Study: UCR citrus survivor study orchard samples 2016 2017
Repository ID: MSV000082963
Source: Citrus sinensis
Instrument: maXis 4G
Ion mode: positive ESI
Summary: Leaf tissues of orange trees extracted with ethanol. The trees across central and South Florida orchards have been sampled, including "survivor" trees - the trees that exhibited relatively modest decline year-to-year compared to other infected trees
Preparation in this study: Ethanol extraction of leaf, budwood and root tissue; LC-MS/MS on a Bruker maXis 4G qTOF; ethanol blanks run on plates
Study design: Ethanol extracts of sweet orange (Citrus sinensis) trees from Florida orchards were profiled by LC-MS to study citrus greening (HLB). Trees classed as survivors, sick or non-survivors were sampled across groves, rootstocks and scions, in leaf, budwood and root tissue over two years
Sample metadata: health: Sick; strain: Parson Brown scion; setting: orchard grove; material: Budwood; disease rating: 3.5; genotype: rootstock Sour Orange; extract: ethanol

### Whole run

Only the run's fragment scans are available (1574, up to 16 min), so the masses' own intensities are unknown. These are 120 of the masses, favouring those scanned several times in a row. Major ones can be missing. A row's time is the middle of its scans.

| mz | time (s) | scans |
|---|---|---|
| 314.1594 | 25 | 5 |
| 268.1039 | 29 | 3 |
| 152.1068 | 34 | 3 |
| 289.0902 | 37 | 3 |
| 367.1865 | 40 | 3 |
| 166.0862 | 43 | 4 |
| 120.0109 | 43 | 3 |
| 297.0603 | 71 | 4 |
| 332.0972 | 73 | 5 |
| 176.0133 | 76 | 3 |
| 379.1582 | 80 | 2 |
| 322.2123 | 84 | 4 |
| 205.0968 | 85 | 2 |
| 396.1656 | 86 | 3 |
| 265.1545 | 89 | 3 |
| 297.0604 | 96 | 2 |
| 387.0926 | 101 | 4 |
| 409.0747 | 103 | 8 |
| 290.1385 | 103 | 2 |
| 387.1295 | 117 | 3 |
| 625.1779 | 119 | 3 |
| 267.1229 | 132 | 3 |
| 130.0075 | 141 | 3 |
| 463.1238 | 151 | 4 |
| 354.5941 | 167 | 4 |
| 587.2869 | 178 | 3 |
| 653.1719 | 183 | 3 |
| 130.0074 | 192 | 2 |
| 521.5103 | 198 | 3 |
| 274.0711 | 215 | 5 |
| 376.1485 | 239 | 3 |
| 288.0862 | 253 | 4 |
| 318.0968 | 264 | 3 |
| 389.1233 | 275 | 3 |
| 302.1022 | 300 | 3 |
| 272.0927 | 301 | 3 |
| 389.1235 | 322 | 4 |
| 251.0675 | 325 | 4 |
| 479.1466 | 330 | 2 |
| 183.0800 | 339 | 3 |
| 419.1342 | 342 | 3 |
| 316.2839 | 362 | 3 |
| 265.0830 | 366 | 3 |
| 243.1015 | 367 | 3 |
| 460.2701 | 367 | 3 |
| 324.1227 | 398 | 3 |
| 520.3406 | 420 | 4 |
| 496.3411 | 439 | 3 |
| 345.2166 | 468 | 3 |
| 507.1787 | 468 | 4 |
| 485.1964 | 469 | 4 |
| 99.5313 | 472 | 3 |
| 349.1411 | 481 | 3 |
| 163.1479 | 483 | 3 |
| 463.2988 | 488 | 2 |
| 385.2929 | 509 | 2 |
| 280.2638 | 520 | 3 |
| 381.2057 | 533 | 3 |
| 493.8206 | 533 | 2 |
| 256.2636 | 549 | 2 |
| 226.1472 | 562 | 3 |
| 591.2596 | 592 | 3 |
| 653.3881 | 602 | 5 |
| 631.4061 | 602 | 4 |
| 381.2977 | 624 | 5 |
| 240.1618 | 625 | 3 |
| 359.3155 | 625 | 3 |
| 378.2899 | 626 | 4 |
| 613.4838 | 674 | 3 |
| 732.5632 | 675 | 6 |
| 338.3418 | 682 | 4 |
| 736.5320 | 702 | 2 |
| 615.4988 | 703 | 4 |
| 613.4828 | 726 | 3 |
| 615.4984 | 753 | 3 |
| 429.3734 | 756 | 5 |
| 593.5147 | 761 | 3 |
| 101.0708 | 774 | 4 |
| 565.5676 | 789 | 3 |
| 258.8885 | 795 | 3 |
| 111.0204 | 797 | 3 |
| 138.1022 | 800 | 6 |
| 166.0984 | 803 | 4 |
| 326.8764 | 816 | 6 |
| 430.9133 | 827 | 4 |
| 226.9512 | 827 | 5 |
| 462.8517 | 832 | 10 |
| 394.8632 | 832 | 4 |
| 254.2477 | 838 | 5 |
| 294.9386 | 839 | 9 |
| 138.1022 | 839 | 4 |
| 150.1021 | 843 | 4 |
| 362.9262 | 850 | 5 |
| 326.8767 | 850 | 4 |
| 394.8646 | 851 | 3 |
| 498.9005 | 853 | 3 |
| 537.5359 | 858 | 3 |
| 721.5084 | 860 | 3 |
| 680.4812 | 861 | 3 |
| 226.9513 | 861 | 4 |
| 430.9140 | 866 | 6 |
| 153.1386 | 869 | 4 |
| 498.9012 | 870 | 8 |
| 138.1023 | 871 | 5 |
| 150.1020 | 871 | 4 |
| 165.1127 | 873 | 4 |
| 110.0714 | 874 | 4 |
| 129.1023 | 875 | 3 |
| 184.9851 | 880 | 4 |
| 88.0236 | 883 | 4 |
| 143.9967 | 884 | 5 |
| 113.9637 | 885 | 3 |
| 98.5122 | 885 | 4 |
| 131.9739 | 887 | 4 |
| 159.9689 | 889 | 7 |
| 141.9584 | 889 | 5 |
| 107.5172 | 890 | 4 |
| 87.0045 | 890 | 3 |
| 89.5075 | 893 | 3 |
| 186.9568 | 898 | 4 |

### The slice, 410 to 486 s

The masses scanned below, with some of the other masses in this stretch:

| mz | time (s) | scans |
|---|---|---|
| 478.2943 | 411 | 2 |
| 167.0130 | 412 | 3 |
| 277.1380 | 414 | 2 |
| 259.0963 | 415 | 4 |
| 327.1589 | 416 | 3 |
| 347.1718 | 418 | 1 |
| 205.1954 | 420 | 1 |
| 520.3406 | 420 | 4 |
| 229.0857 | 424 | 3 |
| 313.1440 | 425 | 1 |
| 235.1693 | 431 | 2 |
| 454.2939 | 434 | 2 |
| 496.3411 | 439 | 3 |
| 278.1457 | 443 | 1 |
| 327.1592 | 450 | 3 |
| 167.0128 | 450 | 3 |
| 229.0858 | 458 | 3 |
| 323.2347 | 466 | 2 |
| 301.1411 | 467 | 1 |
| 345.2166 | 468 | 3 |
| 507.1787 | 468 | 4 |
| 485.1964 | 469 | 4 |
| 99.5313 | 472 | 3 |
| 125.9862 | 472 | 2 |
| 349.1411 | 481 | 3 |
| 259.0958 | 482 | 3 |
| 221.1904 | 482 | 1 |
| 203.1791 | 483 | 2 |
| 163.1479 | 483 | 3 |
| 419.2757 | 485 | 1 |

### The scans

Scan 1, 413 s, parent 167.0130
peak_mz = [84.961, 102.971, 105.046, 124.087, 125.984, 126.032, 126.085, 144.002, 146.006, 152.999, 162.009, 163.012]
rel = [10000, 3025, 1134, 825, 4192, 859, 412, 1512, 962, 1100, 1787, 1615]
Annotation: Reads as inorganic or metal-containing ion.

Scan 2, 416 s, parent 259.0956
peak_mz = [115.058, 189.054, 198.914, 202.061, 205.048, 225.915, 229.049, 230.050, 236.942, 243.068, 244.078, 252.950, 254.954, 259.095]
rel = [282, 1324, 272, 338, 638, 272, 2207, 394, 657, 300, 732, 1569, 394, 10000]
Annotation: Ion formula probably C15H15O4+.

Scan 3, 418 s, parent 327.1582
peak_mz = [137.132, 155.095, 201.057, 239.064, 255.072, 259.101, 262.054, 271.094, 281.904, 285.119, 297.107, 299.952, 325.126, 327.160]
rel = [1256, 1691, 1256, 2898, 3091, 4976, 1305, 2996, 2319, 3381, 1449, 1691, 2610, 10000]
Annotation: Ion formula probably C20H23O4+. Much of the strong signal is not assigned to this ion.

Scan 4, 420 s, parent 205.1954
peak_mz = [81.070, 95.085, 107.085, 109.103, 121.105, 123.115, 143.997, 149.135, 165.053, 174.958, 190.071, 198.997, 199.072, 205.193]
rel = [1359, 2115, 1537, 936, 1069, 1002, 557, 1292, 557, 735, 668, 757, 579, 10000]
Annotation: The ion is C15H25+.

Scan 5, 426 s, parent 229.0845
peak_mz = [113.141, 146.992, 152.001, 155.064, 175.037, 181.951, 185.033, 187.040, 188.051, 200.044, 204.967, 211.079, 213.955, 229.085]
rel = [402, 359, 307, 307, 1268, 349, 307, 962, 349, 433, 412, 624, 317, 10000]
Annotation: The ion is C14H13O3+. A better scan would help confirm this.

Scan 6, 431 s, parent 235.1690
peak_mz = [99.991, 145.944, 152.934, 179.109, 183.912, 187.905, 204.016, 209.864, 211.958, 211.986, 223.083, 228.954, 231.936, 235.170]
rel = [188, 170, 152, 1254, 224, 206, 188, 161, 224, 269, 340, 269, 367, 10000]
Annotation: The ion is C15H23O2+. A better scan would help confirm this.

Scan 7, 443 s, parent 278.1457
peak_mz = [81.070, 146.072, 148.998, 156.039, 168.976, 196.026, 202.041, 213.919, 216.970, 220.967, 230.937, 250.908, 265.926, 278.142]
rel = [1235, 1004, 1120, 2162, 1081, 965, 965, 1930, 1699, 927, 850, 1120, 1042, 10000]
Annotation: Unassigned.

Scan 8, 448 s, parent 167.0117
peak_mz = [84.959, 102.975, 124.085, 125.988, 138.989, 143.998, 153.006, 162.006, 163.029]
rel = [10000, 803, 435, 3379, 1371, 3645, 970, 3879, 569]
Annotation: Probably not a sample metabolite as such: calcium adduct ion, CaC5H7N2O2+.

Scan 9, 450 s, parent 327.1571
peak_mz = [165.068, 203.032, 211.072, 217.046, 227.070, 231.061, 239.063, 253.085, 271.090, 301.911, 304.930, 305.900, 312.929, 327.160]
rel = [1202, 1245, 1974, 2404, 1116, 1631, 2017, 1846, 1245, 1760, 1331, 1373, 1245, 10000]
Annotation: Ion formula probably C20H23O4+. A better scan would help confirm this. Much of the strong signal is not assigned to this ion.

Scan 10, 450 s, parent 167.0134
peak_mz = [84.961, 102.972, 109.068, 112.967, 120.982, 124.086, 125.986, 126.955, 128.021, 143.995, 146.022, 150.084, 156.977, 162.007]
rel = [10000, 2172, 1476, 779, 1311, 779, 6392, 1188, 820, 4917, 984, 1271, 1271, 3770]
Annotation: Reads as inorganic or metal-containing ion.

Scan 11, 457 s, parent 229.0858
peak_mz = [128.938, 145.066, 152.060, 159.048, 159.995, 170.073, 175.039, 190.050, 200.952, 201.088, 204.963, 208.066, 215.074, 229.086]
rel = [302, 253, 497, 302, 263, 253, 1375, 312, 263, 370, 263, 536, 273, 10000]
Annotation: The ion is C14H13O3+.

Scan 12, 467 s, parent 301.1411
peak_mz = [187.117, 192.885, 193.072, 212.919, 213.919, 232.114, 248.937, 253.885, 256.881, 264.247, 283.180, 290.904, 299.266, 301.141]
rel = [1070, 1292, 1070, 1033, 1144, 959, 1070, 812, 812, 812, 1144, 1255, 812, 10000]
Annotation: The ion is C16H22NaO4+. Another ion of the same compound would help confirm this.

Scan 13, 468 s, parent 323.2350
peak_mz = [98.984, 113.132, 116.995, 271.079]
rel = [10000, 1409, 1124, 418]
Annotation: Tentatively Bis(2-ethylhexyl) phosphate, CCCCC(CC)COP(=O)(O)OCC(CC)CCCC (C16H35O4P, [M+H]+). Class: Organic phosphoric acids and derivatives.
Ranked candidates for C16H35O4P [M+H]+:
  0.62 Bis(2-ethylhexyl) phosphate, CCCCC(CC)COP(=O)(O)OCC(CC)CCCC
  0.38 not listed
Peak assignments:
  113.132: C8H17+
  98.984: H4O4P+

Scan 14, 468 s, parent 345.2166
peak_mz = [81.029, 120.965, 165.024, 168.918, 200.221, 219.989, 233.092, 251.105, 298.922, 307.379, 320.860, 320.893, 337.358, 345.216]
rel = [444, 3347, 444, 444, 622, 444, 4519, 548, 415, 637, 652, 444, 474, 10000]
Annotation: Appears at about the same time as scan 13, and together they fit one molecule, C16H35O4P, as [M+H]+ there and [M+Na]+ here. Tentatively Bis(2-ethylhexyl) phosphate, CCCCC(CC)COP(=O)(O)OCC(CC)CCCC (C16H35O4P, [M+Na]+).

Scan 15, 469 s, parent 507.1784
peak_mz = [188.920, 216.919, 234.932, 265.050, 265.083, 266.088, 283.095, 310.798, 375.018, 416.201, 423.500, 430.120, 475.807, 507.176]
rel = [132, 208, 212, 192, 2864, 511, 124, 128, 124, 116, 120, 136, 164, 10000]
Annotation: Ion formula probably C30H28NaO6+. A better scan would help confirm this.
Peak assignments:
  507.176: C30H28NaO6+ precursor
  265.083: C15H14NaO3+
  265.050: C16H9O4+

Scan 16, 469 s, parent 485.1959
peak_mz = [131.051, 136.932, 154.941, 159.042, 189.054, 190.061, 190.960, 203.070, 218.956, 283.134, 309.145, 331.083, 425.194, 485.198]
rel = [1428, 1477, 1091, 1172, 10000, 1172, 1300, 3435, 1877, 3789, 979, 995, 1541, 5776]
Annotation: C30H29O6+; most likely C30H28O6 as [M+H]+. No structure assigned. Class: Coumarins and derivatives. A better scan would help confirm this.
Peak assignments:
  485.198: C30H29O6+ precursor
  309.145: C20H21O3+
  283.134: C18H19O3+
  203.070: C12H11O3+
  189.054: C11H9O3+

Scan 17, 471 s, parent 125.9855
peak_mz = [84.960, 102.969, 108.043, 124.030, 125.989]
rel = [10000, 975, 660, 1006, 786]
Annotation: Probably not a sample metabolite as such: calcium adduct ion, CaC3H4NO2+.

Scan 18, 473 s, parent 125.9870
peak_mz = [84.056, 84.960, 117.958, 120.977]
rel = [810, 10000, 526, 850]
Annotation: Probably not a sample metabolite as such: calcium adduct ion, CaC3H4NO2+. A better scan would help confirm this.

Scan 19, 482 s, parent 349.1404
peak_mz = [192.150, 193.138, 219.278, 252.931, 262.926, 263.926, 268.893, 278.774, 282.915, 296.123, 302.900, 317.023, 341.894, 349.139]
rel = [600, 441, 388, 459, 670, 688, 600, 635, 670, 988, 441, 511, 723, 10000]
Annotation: The ion is C20H22NaO4+. Another ion of the same compound would help confirm this.

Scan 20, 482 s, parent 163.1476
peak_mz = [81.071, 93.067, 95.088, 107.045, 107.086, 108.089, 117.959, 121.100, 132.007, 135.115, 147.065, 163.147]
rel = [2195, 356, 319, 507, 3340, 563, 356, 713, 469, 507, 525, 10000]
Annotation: The ion is C12H19+. A better scan would help confirm this.
Peak assignments:
  163.147: C12H19+ precursor
  121.100: C9H13+ loss of C3H6
  107.086: C8H11+ loss of C4H8
  81.071: C6H9+ loss of C6H10

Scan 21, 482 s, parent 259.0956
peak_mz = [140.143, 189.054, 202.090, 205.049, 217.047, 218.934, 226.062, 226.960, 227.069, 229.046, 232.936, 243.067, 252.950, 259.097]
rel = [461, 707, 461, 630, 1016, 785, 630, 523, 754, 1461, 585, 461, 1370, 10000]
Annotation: Ion formula probably C15H15O4+.

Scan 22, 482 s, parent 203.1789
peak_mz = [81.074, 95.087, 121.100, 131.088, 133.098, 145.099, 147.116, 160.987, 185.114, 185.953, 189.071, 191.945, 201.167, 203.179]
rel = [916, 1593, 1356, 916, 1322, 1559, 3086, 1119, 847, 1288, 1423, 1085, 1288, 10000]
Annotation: The ion is C15H23+.

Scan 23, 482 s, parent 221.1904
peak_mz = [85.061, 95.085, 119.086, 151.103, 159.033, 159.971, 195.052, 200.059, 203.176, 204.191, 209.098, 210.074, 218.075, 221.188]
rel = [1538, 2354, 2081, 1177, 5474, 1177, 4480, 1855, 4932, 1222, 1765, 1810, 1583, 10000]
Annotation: Ion formula probably C15H25O+. Much of the strong signal is not assigned to this ion.

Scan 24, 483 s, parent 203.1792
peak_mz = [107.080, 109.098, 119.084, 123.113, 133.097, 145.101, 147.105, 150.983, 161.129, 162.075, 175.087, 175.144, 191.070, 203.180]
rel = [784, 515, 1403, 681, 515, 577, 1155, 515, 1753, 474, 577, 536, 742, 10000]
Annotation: The ion is C15H23+. A better scan would help confirm this.

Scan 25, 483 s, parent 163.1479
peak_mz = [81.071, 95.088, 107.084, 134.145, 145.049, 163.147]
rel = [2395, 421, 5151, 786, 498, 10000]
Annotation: The ion is C12H19+. A better scan would help confirm this.
Peak assignments:
  163.147: C12H19+ precursor
  107.084: C8H11+ loss of C4H8

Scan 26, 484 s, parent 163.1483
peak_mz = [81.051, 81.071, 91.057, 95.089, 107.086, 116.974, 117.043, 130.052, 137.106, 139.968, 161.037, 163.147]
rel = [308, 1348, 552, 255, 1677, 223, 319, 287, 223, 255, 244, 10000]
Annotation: The ion is C12H19+. A better scan would help confirm this.
Peak assignments:
  163.147: C12H19+ precursor
  107.086: C8H11+ loss of C4H8
  81.071: C6H9+ loss of C6H10

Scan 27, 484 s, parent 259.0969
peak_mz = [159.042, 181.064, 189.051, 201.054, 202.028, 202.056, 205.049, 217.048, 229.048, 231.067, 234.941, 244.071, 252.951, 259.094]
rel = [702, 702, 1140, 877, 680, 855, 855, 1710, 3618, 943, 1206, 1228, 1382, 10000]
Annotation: The ion is C15H15O4+.

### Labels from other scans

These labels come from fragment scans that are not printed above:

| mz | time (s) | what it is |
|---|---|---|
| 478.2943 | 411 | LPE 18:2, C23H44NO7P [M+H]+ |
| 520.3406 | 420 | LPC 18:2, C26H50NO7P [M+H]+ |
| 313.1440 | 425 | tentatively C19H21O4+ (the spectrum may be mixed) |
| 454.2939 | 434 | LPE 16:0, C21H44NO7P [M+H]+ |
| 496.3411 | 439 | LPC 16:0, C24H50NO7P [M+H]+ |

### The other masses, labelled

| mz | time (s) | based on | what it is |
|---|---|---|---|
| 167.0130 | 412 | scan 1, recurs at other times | probably an inorganic or metal-containing ion (perhaps background, or a peak's tail) |
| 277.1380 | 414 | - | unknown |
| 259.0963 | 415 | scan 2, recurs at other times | tentatively C15H15O4+ (perhaps background, or a peak's tail) |
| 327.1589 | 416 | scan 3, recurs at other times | tentatively C20H23O4+ (the spectrum may be mixed) (perhaps background, or a peak's tail) |
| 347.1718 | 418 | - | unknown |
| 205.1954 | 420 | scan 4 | probably C15H25+ |
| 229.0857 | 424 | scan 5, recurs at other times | probably C14H13O3+ (perhaps background, or a peak's tail) |
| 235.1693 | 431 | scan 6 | probably C15H23O2+ |
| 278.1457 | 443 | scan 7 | unknown |
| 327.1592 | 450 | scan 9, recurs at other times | tentatively C20H23O4+ (the spectrum may be mixed) (perhaps background, or a peak's tail) |
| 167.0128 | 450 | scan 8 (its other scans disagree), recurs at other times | probably a calcium adduct ion (perhaps background, or a peak's tail) |
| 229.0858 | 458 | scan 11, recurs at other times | probably C14H13O3+ (perhaps background, or a peak's tail) |
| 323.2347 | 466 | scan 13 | tentatively Bis(2-ethylhexyl) phosphate, C16H35O4P [M+H]+, usually a lab contaminant |
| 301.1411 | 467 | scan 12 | probably C16H22NaO4+ |
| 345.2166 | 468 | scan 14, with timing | probably [M+Na]+ of the molecule that gives 323.2347 (tentatively Bis(2-ethylhexyl) phosphate), usually a lab contaminant |
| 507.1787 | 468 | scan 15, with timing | probably [M+Na]+ of the molecule that gives 485.1964 (C30H28O6) |
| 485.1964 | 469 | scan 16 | probably C30H28O6 [M+H]+ |
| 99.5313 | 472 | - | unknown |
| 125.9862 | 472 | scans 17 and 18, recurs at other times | probably a calcium adduct ion (perhaps background, or a peak's tail) |
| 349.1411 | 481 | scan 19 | probably C20H22NaO4+ |
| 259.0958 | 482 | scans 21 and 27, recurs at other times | tentatively C15H15O4+ (perhaps background, or a peak's tail) |
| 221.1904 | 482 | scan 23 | tentatively C15H25O+ (the spectrum may be mixed) |
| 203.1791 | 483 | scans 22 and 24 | probably C15H23+ |
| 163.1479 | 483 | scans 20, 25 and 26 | probably C12H19+ |
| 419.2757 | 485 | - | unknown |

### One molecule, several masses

- At 466 s, 2 masses probably come from one molecule, tentatively Bis(2-ethylhexyl) phosphate (C16H35O4P), usually a lab contaminant: 323.2347 [M+H]+ and 345.2166 [M+Na]+.
- At 469 s, 2 masses probably come from one molecule, C30H28O6: 485.1964 [M+H]+ and 507.1787 [M+Na]+.